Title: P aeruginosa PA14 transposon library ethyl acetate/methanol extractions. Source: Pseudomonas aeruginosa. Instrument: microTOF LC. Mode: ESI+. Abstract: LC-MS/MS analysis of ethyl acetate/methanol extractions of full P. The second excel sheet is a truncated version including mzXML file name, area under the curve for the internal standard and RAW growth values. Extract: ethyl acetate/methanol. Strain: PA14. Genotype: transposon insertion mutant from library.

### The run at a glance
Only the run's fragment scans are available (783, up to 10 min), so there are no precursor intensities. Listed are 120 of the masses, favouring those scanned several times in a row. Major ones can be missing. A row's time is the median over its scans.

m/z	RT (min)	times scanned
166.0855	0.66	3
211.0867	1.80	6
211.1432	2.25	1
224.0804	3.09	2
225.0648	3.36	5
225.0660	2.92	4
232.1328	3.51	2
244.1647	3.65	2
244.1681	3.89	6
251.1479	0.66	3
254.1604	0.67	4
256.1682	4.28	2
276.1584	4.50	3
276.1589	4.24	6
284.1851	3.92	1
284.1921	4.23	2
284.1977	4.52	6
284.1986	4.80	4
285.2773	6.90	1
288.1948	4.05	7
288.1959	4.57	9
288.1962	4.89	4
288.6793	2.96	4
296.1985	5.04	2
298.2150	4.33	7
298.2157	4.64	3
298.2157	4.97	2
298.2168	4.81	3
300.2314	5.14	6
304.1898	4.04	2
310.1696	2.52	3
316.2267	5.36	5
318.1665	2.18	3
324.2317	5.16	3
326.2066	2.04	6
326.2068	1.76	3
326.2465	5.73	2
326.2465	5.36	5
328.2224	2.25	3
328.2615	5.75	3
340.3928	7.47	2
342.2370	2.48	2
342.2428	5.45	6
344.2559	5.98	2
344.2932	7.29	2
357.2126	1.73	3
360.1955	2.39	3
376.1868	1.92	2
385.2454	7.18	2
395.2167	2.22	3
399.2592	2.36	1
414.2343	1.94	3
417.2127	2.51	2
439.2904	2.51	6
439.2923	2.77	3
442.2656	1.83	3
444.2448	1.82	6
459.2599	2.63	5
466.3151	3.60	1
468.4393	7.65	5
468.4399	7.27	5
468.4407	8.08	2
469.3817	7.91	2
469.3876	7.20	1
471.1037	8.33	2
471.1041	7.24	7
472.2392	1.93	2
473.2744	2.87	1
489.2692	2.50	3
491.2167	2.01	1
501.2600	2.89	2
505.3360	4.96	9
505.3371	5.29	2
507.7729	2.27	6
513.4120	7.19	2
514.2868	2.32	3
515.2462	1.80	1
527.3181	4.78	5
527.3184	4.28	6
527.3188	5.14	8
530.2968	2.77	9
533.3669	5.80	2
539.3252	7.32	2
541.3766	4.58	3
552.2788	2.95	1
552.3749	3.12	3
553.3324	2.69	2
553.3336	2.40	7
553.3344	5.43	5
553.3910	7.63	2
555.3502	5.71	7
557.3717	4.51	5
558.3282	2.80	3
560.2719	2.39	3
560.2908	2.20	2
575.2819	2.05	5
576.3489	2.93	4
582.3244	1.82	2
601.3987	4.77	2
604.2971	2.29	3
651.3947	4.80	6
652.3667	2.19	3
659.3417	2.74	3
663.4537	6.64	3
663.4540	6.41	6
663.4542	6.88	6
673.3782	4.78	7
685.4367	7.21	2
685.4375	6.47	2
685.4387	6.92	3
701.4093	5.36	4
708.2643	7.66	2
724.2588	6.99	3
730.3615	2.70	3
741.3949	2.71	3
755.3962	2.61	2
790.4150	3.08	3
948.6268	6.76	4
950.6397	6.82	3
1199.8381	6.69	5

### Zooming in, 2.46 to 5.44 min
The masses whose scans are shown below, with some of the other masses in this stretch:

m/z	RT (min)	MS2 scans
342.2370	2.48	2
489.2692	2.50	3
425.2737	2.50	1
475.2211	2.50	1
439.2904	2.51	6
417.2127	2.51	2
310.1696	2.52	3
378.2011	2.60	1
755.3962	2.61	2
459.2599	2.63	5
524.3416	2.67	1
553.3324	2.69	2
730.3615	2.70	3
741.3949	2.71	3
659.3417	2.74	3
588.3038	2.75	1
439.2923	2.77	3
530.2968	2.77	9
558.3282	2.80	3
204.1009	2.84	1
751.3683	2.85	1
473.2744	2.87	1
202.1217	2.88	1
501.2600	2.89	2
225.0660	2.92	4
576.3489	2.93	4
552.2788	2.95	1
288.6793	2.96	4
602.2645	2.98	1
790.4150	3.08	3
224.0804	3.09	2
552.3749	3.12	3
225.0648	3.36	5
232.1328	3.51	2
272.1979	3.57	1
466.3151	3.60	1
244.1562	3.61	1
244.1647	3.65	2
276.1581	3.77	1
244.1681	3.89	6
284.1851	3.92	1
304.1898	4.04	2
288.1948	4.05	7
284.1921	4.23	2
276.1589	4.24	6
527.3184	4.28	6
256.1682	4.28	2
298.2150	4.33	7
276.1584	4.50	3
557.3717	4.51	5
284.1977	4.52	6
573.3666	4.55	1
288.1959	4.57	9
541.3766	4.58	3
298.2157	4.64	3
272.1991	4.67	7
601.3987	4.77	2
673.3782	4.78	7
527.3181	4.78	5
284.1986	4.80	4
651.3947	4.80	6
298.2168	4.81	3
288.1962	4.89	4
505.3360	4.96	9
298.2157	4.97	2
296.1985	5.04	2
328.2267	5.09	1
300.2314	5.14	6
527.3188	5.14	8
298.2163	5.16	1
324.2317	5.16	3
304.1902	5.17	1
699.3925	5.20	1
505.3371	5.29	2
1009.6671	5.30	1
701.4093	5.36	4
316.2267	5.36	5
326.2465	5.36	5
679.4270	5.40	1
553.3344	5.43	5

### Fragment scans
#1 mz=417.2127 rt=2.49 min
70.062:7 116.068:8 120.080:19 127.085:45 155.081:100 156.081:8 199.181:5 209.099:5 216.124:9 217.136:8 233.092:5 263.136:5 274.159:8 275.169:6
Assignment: Best ion formula, uncertain: C21H29N4O5+. A better scan would help confirm this. (p = 0.82).
Assigned peaks: m/z 120.080 C8H10N+; m/z 127.085 C6H11N2O+; m/z 155.081 C7H11N2O2+; m/z 156.081 C11H10N+; m/z 199.181 C11H23N2O+; m/z 216.124 C10H18NO4+; m/z 233.092 C12H13N2O3+ loss of C9H16N2O2; m/z 274.159 C20H20N+; m/z 275.169 C11H23N4O4+ loss of C10H6O
Ranked candidates for C21H28N4O5 [M+H]+: NC(Cc1ccccc1)C(=O)N1CCCC1C(=O)NCC(=O)N1CCCC1C(=O)O, p=0.11; NCC(=O)N1CCCC1C(=O)NC(Cc1ccccc1)C(=O)N1CCCC1C(=O)O (in silico), p=0.04; not listed, p=0.85

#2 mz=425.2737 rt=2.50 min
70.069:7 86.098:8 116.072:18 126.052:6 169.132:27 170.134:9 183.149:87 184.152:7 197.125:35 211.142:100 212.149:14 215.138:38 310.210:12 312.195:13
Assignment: Ion C21H37N4O5+, likely [M+H]+ of C21H36N4O5; structure open. A better scan would help confirm this. (p = 0.86).
Assigned peaks: m/z 86.098 C5H12N+; m/z 116.072 C5H10NO2+; m/z 169.132 C9H17N2O+; m/z 183.149 C10H19N2O+; m/z 197.125 C5H17N4O4+; m/z 211.142 C11H19N2O2+; m/z 215.138 C10H19N2O3+; m/z 310.210 C16H28N3O3+ loss of C5H9NO2; m/z 312.195 C20H26NO2+
Ranked candidates for C21H36N4O5 [M+H]+: CC(C)CC(N)C(=O)N1CCCC1C(=O)NC(C(=O)N1CCCC1C(=O)O)C(C)C (in silico), p=0.12; CCC(C)C(N)C(=O)N1CCCC1C(=O)NC(C(=O)N1CCCC1C(=O)O)C(C)C (in silico), p=0.04; not listed, p=0.84

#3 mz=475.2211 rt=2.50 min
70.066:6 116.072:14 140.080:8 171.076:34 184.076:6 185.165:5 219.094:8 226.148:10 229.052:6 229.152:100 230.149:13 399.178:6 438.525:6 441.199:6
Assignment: Ion C20H35N4O7S+, likely [M+H]+ of C20H34N4O7S; structure open. A better scan would help confirm this. (p = 0.89).
Assigned peaks: m/z 70.066 C4H8N+; m/z 116.072 C5H10NO2+; m/z 140.080 C6H10N3O+; m/z 171.076 C7H11N2O3+; m/z 185.165 C10H21N2O+; m/z 219.094 C12H15N2S+; m/z 229.152 C11H21N2O3+; m/z 230.149 C10H20N3O3+

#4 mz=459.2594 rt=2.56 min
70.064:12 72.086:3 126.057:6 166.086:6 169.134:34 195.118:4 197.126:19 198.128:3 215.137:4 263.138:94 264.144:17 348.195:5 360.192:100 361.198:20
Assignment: Ion C24H35N4O5+, likely [M+H]+ of C24H34N4O5; structure open. A better scan would help confirm this. (p = 0.71).
Assigned peaks: m/z 70.064 C4H8N+; m/z 166.086 C9H12NO2+; m/z 169.134 C9H17N2O+; m/z 195.118 C15H15+; m/z 197.126 C10H17N2O2+; m/z 263.138 C14H19N2O3+ loss of C10H16N2O2; m/z 360.192 C19H26N3O4+ loss of C5H9NO
Ranked candidates for C24H34N4O5 [M+H]+: CC(C)C(N)C(=O)N1CCCC1C(=O)N1CCCC1C(=O)NC(Cc1ccccc1)C(=O)O (in silico), p=0.10; CC(C)C(N)C(=O)N1CCCC1C(=O)NC(Cc1ccccc1)C(=O)N1CCCC1C(=O)O (in silico), p=0.04; not listed, p=0.86

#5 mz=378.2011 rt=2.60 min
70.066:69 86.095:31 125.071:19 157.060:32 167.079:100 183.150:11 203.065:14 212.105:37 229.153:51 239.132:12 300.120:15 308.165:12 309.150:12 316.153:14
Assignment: Best ion formula, uncertain: C19H28N3O5+. A better scan would help confirm this. (p = 0.57).
Assigned peaks: m/z 70.066 C4H8N+; m/z 86.095 C5H12N+; m/z 125.071 C6H9N2O+; m/z 157.060 C6H9N2O3+; m/z 167.079 C8H11N2O2+; m/z 183.150 C10H19N2O+ loss of C9H9NO4; m/z 203.065 C7H11N2O5+ loss of C12H17N; m/z 212.105 C14H14NO+ loss of C5H14N2O4; m/z 229.153 C11H21N2O3+ loss of C8H7NO2; m/z 300.120 C17H18NO4+; m/z 316.153 C18H22NO4+ loss of CH6N2O

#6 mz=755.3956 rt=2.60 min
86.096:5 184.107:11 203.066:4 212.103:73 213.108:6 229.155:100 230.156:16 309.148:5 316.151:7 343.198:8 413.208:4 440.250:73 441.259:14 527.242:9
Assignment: Ion C33H55N8O12+, likely [M+H]+ of C33H54N8O12; structure open. (p = 0.89).
Assigned peaks: m/z 86.096 C5H12N+; m/z 184.107 C8H14N3O2+; m/z 212.103 C9H14N3O3+; m/z 229.155 C11H21N2O3+

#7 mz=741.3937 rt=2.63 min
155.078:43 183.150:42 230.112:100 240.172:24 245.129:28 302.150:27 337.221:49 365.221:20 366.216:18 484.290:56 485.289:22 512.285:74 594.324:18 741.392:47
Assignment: Tentatively CCC(C)C(NC(=O)C1CCCN1C(=O)CNC(=O)C1CCCN1C(=O)C(N)Cc1ccccc1)C(=O)N1CCCC1C(=O)NC(CC(N)=O)C(=O)O or a related isomer (C36H52N8O9, [M+H]+). (p = 0.52).
Assigned peaks: m/z 183.150 C10H19N2O+; m/z 741.392 C36H53N8O9+ precursor

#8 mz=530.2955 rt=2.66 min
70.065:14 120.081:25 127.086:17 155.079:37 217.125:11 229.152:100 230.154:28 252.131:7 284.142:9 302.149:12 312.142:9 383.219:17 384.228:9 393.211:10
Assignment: Ion C27H40N5O6+, likely [M+H]+ of C27H39N5O6; structure open. A better scan would help confirm this. (p = 0.75).
Assigned peaks: m/z 70.065 C4H8N+; m/z 120.081 C8H10N+; m/z 127.086 C6H11N2O+; m/z 229.152 C11H21N2O3+; m/z 302.149 C16H20N3O3+; m/z 384.228 C22H30N3O3+ loss of C5H10N2O3
Ranked candidates for C27H39N5O6 [M+H]+: CCC(C)C(NC(=O)C1CCCN1C(=O)CNC(=O)C1CCCN1C(=O)C(N)Cc1ccccc1)C(=O)O, p=0.26; CC(C)CC(NC(=O)C1CCCN1C(=O)CNC(=O)C1CCCN1C(=O)C(N)Cc1ccccc1)C(=O)O (in silico), p=0.06; CCC(C)C(NC(=O)C1CCCN1C(=O)C(Cc1ccccc1)NC(=O)C1CCCN1C(=O)CN)C(=O)O, p=0.03; not listed, p=0.65

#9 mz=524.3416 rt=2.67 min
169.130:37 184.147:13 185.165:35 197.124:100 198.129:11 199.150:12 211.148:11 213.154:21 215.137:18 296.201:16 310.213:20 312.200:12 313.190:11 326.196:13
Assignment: Ion C26H46N5O6+, likely [M+H]+ of C26H45N5O6; structure open. A better scan would help confirm this. (p = 0.75).
Assigned peaks: m/z 185.165 C10H21N2O+; m/z 197.124 C5H17N4O4+; m/z 199.150 C15H19+; m/z 211.148 C16H19+; m/z 310.213 C16H28N3O3+; m/z 312.200 C14H26N5O3+; m/z 326.196 C17H28NO5+ loss of C9H18N4O
Ranked candidates for C26H45N5O6 [M+H]+: CC(C)CC(NC(=O)C(N)C(C)C)C(=O)N1CCCC1C(=O)NC(C(=O)N1CCCC1C(=O)O)C(C)C, p=0.43; not listed, p=0.57

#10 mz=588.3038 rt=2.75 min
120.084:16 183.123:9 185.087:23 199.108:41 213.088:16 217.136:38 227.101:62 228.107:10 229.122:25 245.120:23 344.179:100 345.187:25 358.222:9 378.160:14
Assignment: Ion C29H42N5O8+, likely [M+H]+ of C29H41N5O8; structure open. A better scan would help confirm this. (p = 0.85).
Assigned peaks: m/z 183.123 C8H15N4O+; m/z 199.108 C9H15N2O3+; m/z 227.101 C10H15N2O4+; m/z 229.122 C15H17O2+; m/z 378.160 C13H24N5O8+

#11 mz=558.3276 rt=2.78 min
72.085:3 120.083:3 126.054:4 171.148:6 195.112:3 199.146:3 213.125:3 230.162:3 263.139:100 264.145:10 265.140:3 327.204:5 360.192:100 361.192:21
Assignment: [M+H]+ of C29H43N5O6; probably CC(C)C(N)C(=O)NC(C(=O)N1CCCC1C(=O)N1CCCC1C(=O)NC(Cc1ccccc1)C(=O)O)C(C)C or a near isomer. (p = 0.77). Class: Polypeptides.
Assigned peaks: m/z 171.148 C9H19N2O+; m/z 263.139 C14H19N2O3+; m/z 360.192 C19H26N3O4+ loss of C10H18N2O2

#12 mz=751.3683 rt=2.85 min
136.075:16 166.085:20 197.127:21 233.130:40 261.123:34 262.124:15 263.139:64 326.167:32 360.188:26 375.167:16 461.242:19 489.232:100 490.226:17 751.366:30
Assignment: [M+H]+ of C38H50N6O10; probably CC(C)C(NC(=O)C1CCCN1C(=O)C(N)Cc1ccc(O)cc1)C(=O)NC(CCC(=O)O)C(=O)N1CCCC1C(=O)NC(Cc1ccccc1)C(=O)O or a near isomer. (p = 0.75). Class: Carboxylic acids and derivatives.
Assigned peaks: m/z 136.075 C8H10NO+; m/z 166.085 C9H12NO2+; m/z 197.127 C10H17N2O2+; m/z 261.123 C14H17N2O3+; m/z 263.139 C14H19N2O3+; m/z 751.366 C38H51N6O10+ precursor

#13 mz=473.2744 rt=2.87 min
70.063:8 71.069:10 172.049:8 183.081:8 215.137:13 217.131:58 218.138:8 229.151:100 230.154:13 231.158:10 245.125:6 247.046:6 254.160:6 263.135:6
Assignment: Ion C25H37N4O5+, likely [M+H]+ of C25H36N4O5; structure open. (p = 0.84). Class: Polypeptides. A better scan would help confirm this.
Assigned peaks: m/z 70.063 C4H8N+; m/z 172.049 C9H6N3O+; m/z 183.081 C13H11O+; m/z 215.137 C10H19N2O3+; m/z 217.131 C13H17N2O+; m/z 218.138 C10H20NO4+; m/z 229.151 C11H21N2O3+; m/z 247.046 C10H7N4O4+; m/z 263.135 C9H19N4O5+
Ranked candidates for C25H36N4O5 [M+H]+: CCC(C)C(NC(=O)C1CCCN1C(=O)C(Cc1ccccc1)NC(=O)C1CCCN1)C(=O)O (in silico), p=0.15; CC(C)CC(NC(=O)C1CCCN1C(=O)C(Cc1ccccc1)NC(=O)C1CCCN1)C(=O)O (in silico), p=0.03; not listed, p=0.82

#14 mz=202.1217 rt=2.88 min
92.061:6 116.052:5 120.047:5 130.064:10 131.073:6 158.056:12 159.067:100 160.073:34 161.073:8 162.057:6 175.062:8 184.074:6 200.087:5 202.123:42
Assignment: Likely 2-butyl-1H-quinolin-4-one, CCCCc1cc(=O)c2ccccc2[nH]1 (C13H15NO, [M+H]+). (p = 0.74). Class: Quinolines and derivatives.
Assigned peaks: m/z 130.064 C9H8N+ loss of C4H8O; m/z 160.073 C10H10NO+ loss of C3H6; m/z 202.123 C13H16NO+ precursor
Ranked candidates for C13H15NO [M+H]+: 2-butyl-1H-quinolin-4-one, CCCCc1cc(=O)c2ccccc2[nH]1, p=0.74; 2-(2-methylpropyl)-1H-quinolin-4-one, CC(C)Cc1cc(=O)c2ccccc2[nH]1, p=0.03; not listed, p=0.23

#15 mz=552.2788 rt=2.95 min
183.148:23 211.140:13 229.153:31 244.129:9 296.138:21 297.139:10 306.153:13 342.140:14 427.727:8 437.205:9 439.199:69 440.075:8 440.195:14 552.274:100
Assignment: Best ion formula, uncertain: C27H39N5NaO6+. Another ion of the same compound would help confirm this. (p = 0.64)

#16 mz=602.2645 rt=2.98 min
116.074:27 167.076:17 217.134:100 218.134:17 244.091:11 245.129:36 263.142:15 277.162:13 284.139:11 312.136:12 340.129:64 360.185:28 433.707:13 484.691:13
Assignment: Ion C29H40N5O7S+, likely [M+H]+ of C29H39N5O7S; structure open. A better scan would help confirm this. (p = 0.89).
Ranked candidates for C29H39N5O7S [M+H]+: CSCCC(NC(=O)C1CCC(=O)N1)C(=O)N1CCCC1C(=O)NC(Cc1ccccc1)C(=O)N1CCCC1C(=O)O (in silico), p=0.18; not listed, p=0.82

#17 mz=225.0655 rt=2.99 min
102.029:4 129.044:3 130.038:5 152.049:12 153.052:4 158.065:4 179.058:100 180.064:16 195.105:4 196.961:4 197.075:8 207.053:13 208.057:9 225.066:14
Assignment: Tentatively phenazine-1-carboxylic acid, O=C(O)c1cccc2nc3ccccc3nc12 (C13H8N2O2, [M+H]+). A better scan would help confirm this. (p = 0.68).
Assigned peaks: m/z 152.049 C11H6N+ loss of C2H3NO2; m/z 179.058 C12H7N2+ loss of CH2O2; m/z 207.053 C13H7N2O+ loss of H2O; m/z 225.066 C13H9N2O2+ precursor
Ranked candidates for C13H8N2O2 [M+H]+: phenazine-1-carboxylic acid, O=C(O)c1cccc2nc3ccccc3nc12, p=0.68; not listed, p=0.32

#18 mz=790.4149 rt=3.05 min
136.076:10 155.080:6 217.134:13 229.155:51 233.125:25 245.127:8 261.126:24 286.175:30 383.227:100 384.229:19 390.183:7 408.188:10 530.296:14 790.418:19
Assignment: Ion C41H56N7O9+, likely [M+H]+ of C41H55N7O9; structure open. A better scan would help confirm this. (p = 0.72).
Assigned peaks: m/z 136.076 C8H10NO+; m/z 217.134 C13H17N2O+; m/z 229.155 C11H21N2O3+; m/z 233.125 C8H17N4O4+; m/z 245.127 C14H17N2O2+; m/z 261.126 C19H17O+; m/z 790.418 C41H56N7O9+ precursor
Ranked candidates for C41H55N7O9 [M+H]+: CCC(C)C(NC(=O)C1CCCN1C(=O)CNC(=O)C1CCCN1C(=O)C(Cc1ccccc1)NC(=O)C1CCCN1C(=O)C(N)Cc1ccc(O)cc1)C(=O)O, p=0.44; not listed, p=0.56

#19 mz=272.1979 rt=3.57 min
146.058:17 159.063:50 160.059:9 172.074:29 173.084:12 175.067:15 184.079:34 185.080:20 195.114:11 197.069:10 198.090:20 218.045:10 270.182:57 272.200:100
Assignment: Ion C18H26NO+, likely [M+H]+ of C18H25NO; structure open. Much of the strong signal is not assigned to this ion.

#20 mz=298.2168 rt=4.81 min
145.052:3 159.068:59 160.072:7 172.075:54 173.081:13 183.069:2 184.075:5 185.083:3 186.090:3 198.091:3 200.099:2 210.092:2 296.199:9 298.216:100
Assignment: Tentatively CCCCCCCCC=CCc1cc(=O)c2ccccc2[nH]1 or a related isomer (C20H27NO, [M+H]+). (p = 0.52). Class: Quinolines and derivatives.
Assigned peaks: m/z 172.075 C11H10NO+ loss of C9H18; m/z 184.075 C12H10NO+ loss of C8H18; m/z 186.090 C12H12NO+ loss of C8H16; m/z 198.091 C13H12NO+ loss of C7H16; m/z 298.216 C20H28NO+ precursor

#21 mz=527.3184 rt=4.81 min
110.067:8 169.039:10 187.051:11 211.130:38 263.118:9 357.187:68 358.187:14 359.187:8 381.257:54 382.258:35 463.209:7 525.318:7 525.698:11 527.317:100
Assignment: Tentatively Rha-C10-C10, CCCCCCCC(CC(=O)O)OC(=O)CC(CCCCCCC)OC1OC(C)C(O)C(O)C1O or a related isomer (C26H48O9, [M+Na]+). A better scan would help confirm this. (p = 0.50).
Assigned peaks: m/z 381.257 C20H38NaO5+ loss of C6H10O4; m/z 527.317 C26H48NaO9+ precursor

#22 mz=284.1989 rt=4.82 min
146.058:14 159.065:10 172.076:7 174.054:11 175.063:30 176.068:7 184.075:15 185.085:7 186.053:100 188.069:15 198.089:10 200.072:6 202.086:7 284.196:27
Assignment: Likely calcium adduct ion: CaC13H30N3O+. (p = 0.91)

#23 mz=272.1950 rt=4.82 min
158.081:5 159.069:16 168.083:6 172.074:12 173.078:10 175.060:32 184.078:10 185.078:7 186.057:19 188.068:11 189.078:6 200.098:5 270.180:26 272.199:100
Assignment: Likely magnesium adduct ion: MgC13H27N3Na+. (p = 0.73)

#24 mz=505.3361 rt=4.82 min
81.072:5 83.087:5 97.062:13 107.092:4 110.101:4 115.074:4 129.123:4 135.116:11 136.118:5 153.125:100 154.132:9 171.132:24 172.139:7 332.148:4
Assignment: [M+H]+ of C26H48O9; probably Rha-C10-C10, CCCCCCCC(CC(=O)O)OC(=O)CC(CCCCCCC)OC1OC(C)C(O)C(O)C1O or a near isomer. (p = 0.73). Class: Fatty Acyls. A better scan would help confirm this.
Assigned peaks: m/z 115.074 C6H11O2+; m/z 135.116 C10H15+; m/z 153.125 C10H17O+

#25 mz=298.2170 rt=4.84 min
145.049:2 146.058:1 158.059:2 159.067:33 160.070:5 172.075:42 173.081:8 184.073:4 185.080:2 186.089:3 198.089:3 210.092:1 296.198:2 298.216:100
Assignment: Tentatively CCCCCCCCC=CCc1cc(=O)c2ccccc2[nH]1 or a related isomer (C20H27NO, [M+H]+). (p = 0.53). Class: Quinolines and derivatives.
Assigned peaks: m/z 172.075 C11H10NO+ loss of C9H18; m/z 186.089 C12H12NO+ loss of C8H16; m/z 198.089 C13H12NO+ loss of C7H16; m/z 298.216 C20H28NO+ precursor

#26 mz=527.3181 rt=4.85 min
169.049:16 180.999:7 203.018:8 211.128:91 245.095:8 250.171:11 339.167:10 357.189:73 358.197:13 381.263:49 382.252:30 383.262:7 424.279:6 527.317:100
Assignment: [M+Na]+ of C26H48O9; probably Rha-C10-C10, CCCCCCCC(CC(=O)O)OC(=O)CC(CCCCCCC)OC1OC(C)C(O)C(O)C1O or a near isomer. (p = 0.77). Class: Fatty Acyls.
Assigned peaks: m/z 169.049 C8H9O4+; m/z 180.999 C4H5O8+; m/z 211.128 C10H20NaO3+; m/z 339.167 C14H27O9+ loss of C12H21Na; m/z 383.262 C18H39O8+ loss of C8H9NaO; m/z 527.317 C26H48NaO9+ precursor

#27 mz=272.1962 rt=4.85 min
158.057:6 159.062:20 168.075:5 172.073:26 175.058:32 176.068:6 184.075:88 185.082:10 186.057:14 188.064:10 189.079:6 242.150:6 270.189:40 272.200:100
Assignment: Likely magnesium adduct ion: MgC13H27N3Na+. A better scan would help confirm this. (p = 0.68)

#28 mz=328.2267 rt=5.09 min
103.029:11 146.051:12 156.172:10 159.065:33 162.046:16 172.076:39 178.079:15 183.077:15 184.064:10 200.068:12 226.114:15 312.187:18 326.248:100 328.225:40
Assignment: Best ion formula, uncertain: C21H30NO2+. A better scan would help confirm this. Much of the strong signal is not assigned to this ion.

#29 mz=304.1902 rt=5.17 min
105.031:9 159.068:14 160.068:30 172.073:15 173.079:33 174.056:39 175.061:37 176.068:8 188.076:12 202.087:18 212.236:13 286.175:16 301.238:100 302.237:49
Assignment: Best ion formula, uncertain: C18H26NO3+. A better scan would help confirm this. Much of the strong signal is not assigned to this ion.

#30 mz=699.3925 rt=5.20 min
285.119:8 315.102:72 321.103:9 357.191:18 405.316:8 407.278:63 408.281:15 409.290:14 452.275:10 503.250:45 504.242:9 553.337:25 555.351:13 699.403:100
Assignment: Ion C34H60NaO13+, likely [M+Na]+ of C34H60O13; structure open. (p = 0.91). Class: Fatty Acyls.
Assigned peaks: m/z 285.119 C10H21O9+; m/z 321.103 C9H21O12+; m/z 405.316 C22H45O6+
Ranked candidates for C34H60O13 [M+Na]+: CCCCCCCC=CC(CC(=O)O)OC(=O)CC(CCCCCCC)OC1OC(C)C(O)C(O)C1OC1OC(C)C(O)C(O)C1O (in silico), p=0.12; not listed, p=0.88

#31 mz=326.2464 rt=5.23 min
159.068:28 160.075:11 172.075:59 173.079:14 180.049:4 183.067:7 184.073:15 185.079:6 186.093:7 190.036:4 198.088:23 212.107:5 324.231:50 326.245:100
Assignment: Ion C22H32NO+, likely [M+H]+ of C22H31NO; structure open.

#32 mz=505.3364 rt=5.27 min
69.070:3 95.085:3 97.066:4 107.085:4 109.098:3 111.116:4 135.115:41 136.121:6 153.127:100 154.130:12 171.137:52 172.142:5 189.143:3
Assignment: [M+H]+ of C26H48O9; probably Rha-C10-C10, CCCCCCCC(CC(=O)O)OC(=O)CC(CCCCCCC)OC1OC(C)C(O)C(O)C1O or a near isomer. (p = 0.79). Class: Fatty Acyls.
Assigned peaks: m/z 97.066 C6H9O+; m/z 111.116 C8H15+; m/z 135.115 C10H15+; m/z 153.127 C10H17O+; m/z 171.137 C10H19O2+

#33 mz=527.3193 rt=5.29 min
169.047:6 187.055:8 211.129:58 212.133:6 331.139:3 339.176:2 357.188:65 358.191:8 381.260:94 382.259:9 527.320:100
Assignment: [M+Na]+ of C26H48O9; probably Rha-C10-C10, CCCCCCCC(CC(=O)O)OC(=O)CC(CCCCCCC)OC1OC(C)C(O)C(O)C1O or a near isomer. (p = 0.81). Class: Fatty Acyls.
Assigned peaks: m/z 169.047 C6H10NaO4+; m/z 211.129 C10H20NaO3+; m/z 381.260 C20H38NaO5+ loss of C6H10O4; m/z 527.320 C26H48NaO9+ precursor

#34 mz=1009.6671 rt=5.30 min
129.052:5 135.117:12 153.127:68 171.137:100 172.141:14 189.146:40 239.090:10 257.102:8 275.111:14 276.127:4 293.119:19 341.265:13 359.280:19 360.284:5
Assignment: Appears at about the same time as scan 32, and together they fit one molecule, C26H48O9, as [M+H]+ there and [2M+H]+ here. The ion is then C52H97O18+.
Assigned peaks: m/z 129.052 C6H9O3+; m/z 135.117 C10H15+; m/z 153.127 C10H17O+; m/z 171.137 C10H19O2+; m/z 189.146 C10H21O3+; m/z 239.090 C12H15O5+; m/z 257.102 C12H17O6+; m/z 275.111 C12H19O7+; m/z 341.265 C20H37O4+; m/z 359.280 C20H39O5+

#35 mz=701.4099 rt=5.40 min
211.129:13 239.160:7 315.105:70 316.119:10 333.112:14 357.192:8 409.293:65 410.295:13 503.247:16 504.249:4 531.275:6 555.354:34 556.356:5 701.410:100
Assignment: Tentatively CCCCCCCCCC(CC(=O)O)OC(=O)CC(CCCCCCC)OC1OC(C)C(O)C(O)C1OC1OC(C)C(O)C(O)C1O or a related isomer (C34H62O13, [M+Na]+). (p = 0.52). Class: Fatty Acyls.
Assigned peaks: m/z 211.129 C10H20NaO3+; m/z 239.160 C12H24NaO3+; m/z 357.192 C18H29O7+; m/z 701.410 C34H62NaO13+ precursor
Ranked candidates for C34H62O13 [M+Na]+: CCCCCCCCCC(CC(=O)O)OC(=O)CC(CCCCCCC)OC1OC(C)C(O)C(O)C1OC1OC(C)C(O)C(O)C1O, p=0.38; not listed, p=0.62

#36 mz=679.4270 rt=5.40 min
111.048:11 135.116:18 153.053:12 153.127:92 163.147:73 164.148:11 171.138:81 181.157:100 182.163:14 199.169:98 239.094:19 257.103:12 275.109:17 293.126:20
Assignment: Appears at about the same time as scan 35, and together they fit one molecule, C34H62O13, as [M+Na]+ there and [M+H]+ here. Without that clue: Tentatively CCCCCCCCCC(CC(=O)OC(CCCCCCC)CC(=O)O)OC1OC(C)C(O)C(O)C1OC1OC(C)C(O)C(O)C1O or a related isomer (C34H62O13, [M+H]+). (p = 0.52). Class: Fatty Acyls.
Assigned peaks: m/z 135.116 C10H15+; m/z 153.053 C8H9O3+; m/z 153.127 C10H17O+; m/z 163.147 C12H19+; m/z 171.138 C10H19O2+; m/z 181.157 C12H21O+; m/z 199.169 C12H23O2+; m/z 257.103 C12H17O6+; m/z 275.109 C12H19O7+
Ranked candidates for C34H62O13 [M+H]+: CCCCCCCCCC(CC(=O)OC(CCCCCCC)CC(=O)O)OC1OC(C)C(O)C(O)C1OC1OC(C)C(O)C(O)C1O, p=0.18; CCCCCCCCCC(CC(=O)O)OC(=O)CC(CCCCCCC)OC1OC(C)C(O)C(O)C1OC1OC(C)C(O)C(O)C1O, p=0.14; not listed, p=0.68

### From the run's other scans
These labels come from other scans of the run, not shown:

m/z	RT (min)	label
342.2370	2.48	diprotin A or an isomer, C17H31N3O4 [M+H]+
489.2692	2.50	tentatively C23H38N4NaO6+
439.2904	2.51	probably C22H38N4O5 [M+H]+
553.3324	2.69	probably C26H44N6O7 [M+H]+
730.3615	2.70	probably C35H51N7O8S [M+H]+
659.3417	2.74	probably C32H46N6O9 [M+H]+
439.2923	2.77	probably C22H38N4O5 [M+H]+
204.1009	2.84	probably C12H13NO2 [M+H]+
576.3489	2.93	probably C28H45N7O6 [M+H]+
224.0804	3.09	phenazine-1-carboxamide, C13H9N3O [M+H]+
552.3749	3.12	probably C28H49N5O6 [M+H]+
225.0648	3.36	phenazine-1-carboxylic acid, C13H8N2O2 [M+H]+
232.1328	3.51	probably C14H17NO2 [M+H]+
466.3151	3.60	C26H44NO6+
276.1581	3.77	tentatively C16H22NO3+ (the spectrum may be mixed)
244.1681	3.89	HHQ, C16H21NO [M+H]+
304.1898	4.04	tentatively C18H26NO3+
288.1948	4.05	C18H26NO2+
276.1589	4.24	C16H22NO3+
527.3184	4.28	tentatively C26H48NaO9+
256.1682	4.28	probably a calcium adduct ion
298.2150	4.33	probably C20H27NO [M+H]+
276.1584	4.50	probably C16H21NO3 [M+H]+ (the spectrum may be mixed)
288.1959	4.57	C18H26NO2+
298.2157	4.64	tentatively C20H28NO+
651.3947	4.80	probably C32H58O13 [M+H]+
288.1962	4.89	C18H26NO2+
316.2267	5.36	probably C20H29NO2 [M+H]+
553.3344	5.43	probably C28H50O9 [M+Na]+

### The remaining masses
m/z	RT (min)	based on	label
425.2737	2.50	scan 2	probably C21H36N4O5 [M+H]+
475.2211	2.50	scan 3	probably C20H34N4O7S [M+H]+
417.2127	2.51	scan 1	tentatively C21H29N4O5+
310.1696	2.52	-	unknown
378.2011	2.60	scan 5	tentatively C19H28N3O5+
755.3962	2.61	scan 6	probably C33H54N8O12 [M+H]+
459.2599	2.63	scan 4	probably C24H34N4O5 [M+H]+
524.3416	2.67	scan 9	probably C26H45N5O6 [M+H]+
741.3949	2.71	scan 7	tentatively CCC(C)C(NC(=O)C1CCCN1C(=O)CNC(=O)C1CCCN1C(=O)C(N)Cc1ccccc1)C(=O)N1CCCC1C(=O)NC(CC(N)=O)C(=O)O or an isomer, C36H52N8O9 [M+H]+
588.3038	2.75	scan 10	probably C29H41N5O8 [M+H]+
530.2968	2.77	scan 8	probably C27H39N5O6 [M+H]+
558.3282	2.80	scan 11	likely CC(C)C(N)C(=O)NC(C(=O)N1CCCC1C(=O)N1CCCC1C(=O)NC(Cc1ccccc1)C(=O)O)C(C)C or an isomer, C29H43N5O6 [M+H]+
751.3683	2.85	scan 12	likely CC(C)C(NC(=O)C1CCCN1C(=O)C(N)Cc1ccc(O)cc1)C(=O)NC(CCC(=O)O)C(=O)N1CCCC1C(=O)NC(Cc1ccccc1)C(=O)O or an isomer, C38H50N6O10 [M+H]+
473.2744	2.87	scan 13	probably C25H36N4O5 [M+H]+
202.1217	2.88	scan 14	likely 2-butyl-1H-quinolin-4-one, C13H15NO [M+H]+
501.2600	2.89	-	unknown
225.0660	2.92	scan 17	tentatively phenazine-1-carboxylic acid, C13H8N2O2 [M+H]+
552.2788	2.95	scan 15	tentatively C27H39N5NaO6+
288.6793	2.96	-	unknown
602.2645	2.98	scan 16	probably C29H39N5O7S [M+H]+
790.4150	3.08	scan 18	probably C41H55N7O9 [M+H]+
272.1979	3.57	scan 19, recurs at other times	probably C18H25NO [M+H]+ (the spectrum may be mixed) (perhaps background, or a peak's tail)
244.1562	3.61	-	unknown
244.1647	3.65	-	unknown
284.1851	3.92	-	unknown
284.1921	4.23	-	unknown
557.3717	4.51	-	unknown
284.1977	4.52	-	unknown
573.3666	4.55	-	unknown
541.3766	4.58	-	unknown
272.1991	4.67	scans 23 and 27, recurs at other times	probably a magnesium adduct ion (perhaps background, or a peak's tail)
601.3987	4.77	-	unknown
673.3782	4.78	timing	probably [M+Na]+ of the molecule that gives 651.3947 (C32H58O13)
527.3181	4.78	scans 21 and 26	likely Rha-C10-C10 or an isomer, C26H48O9 [M+Na]+
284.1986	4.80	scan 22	probably a calcium adduct ion
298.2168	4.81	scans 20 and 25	tentatively CCCCCCCCC=CCc1cc(=O)c2ccccc2[nH]1 or an isomer, C20H27NO [M+H]+
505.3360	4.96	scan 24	likely Rha-C10-C10 or an isomer, C26H48O9 [M+H]+
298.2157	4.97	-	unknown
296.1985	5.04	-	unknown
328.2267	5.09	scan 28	tentatively C21H30NO2+ (the spectrum may be mixed)
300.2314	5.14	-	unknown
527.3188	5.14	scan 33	likely Rha-C10-C10 or an isomer, C26H48O9 [M+Na]+
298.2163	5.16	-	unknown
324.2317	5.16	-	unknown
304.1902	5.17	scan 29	tentatively C18H26NO3+ (the spectrum may be mixed)
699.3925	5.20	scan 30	probably C34H60O13 [M+Na]+
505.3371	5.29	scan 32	likely Rha-C10-C10 or an isomer, C26H48O9 [M+H]+
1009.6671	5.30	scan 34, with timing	probably [2M+H]+ of the molecule that gives 505.3371 (likely Rha-C10-C10 or an isomer)
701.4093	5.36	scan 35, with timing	tentatively CCCCCCCCCC(CC(=O)O)OC(=O)CC(CCCCCCC)OC1OC(C)C(O)C(O)C1OC1OC(C)C(O)C(O)C1O or an isomer, C34H62O13 [M+Na]+, though it may just be [M+Na]+ of the molecule that gives 679.4270 (C34H62O13)
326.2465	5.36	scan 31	probably C22H31NO [M+H]+
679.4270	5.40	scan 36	tentatively CCCCCCCCCC(CC(=O)OC(CCCCCCC)CC(=O)O)OC1OC(C)C(O)C(O)C1OC1OC(C)C(O)C(O)C1O or an isomer, C34H62O13 [M+H]+

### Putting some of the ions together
- At 4.80 min, 2 masses probably come from one molecule, C32H58O13: 651.3947 [M+H]+ and 673.3782 [M+Na]+.
- At 5.29 min, 2 masses probably come from one molecule, likely Rha-C10-C10 or an isomer (C26H48O9): 505.3371 [M+H]+ and 1009.6671 [2M+H]+.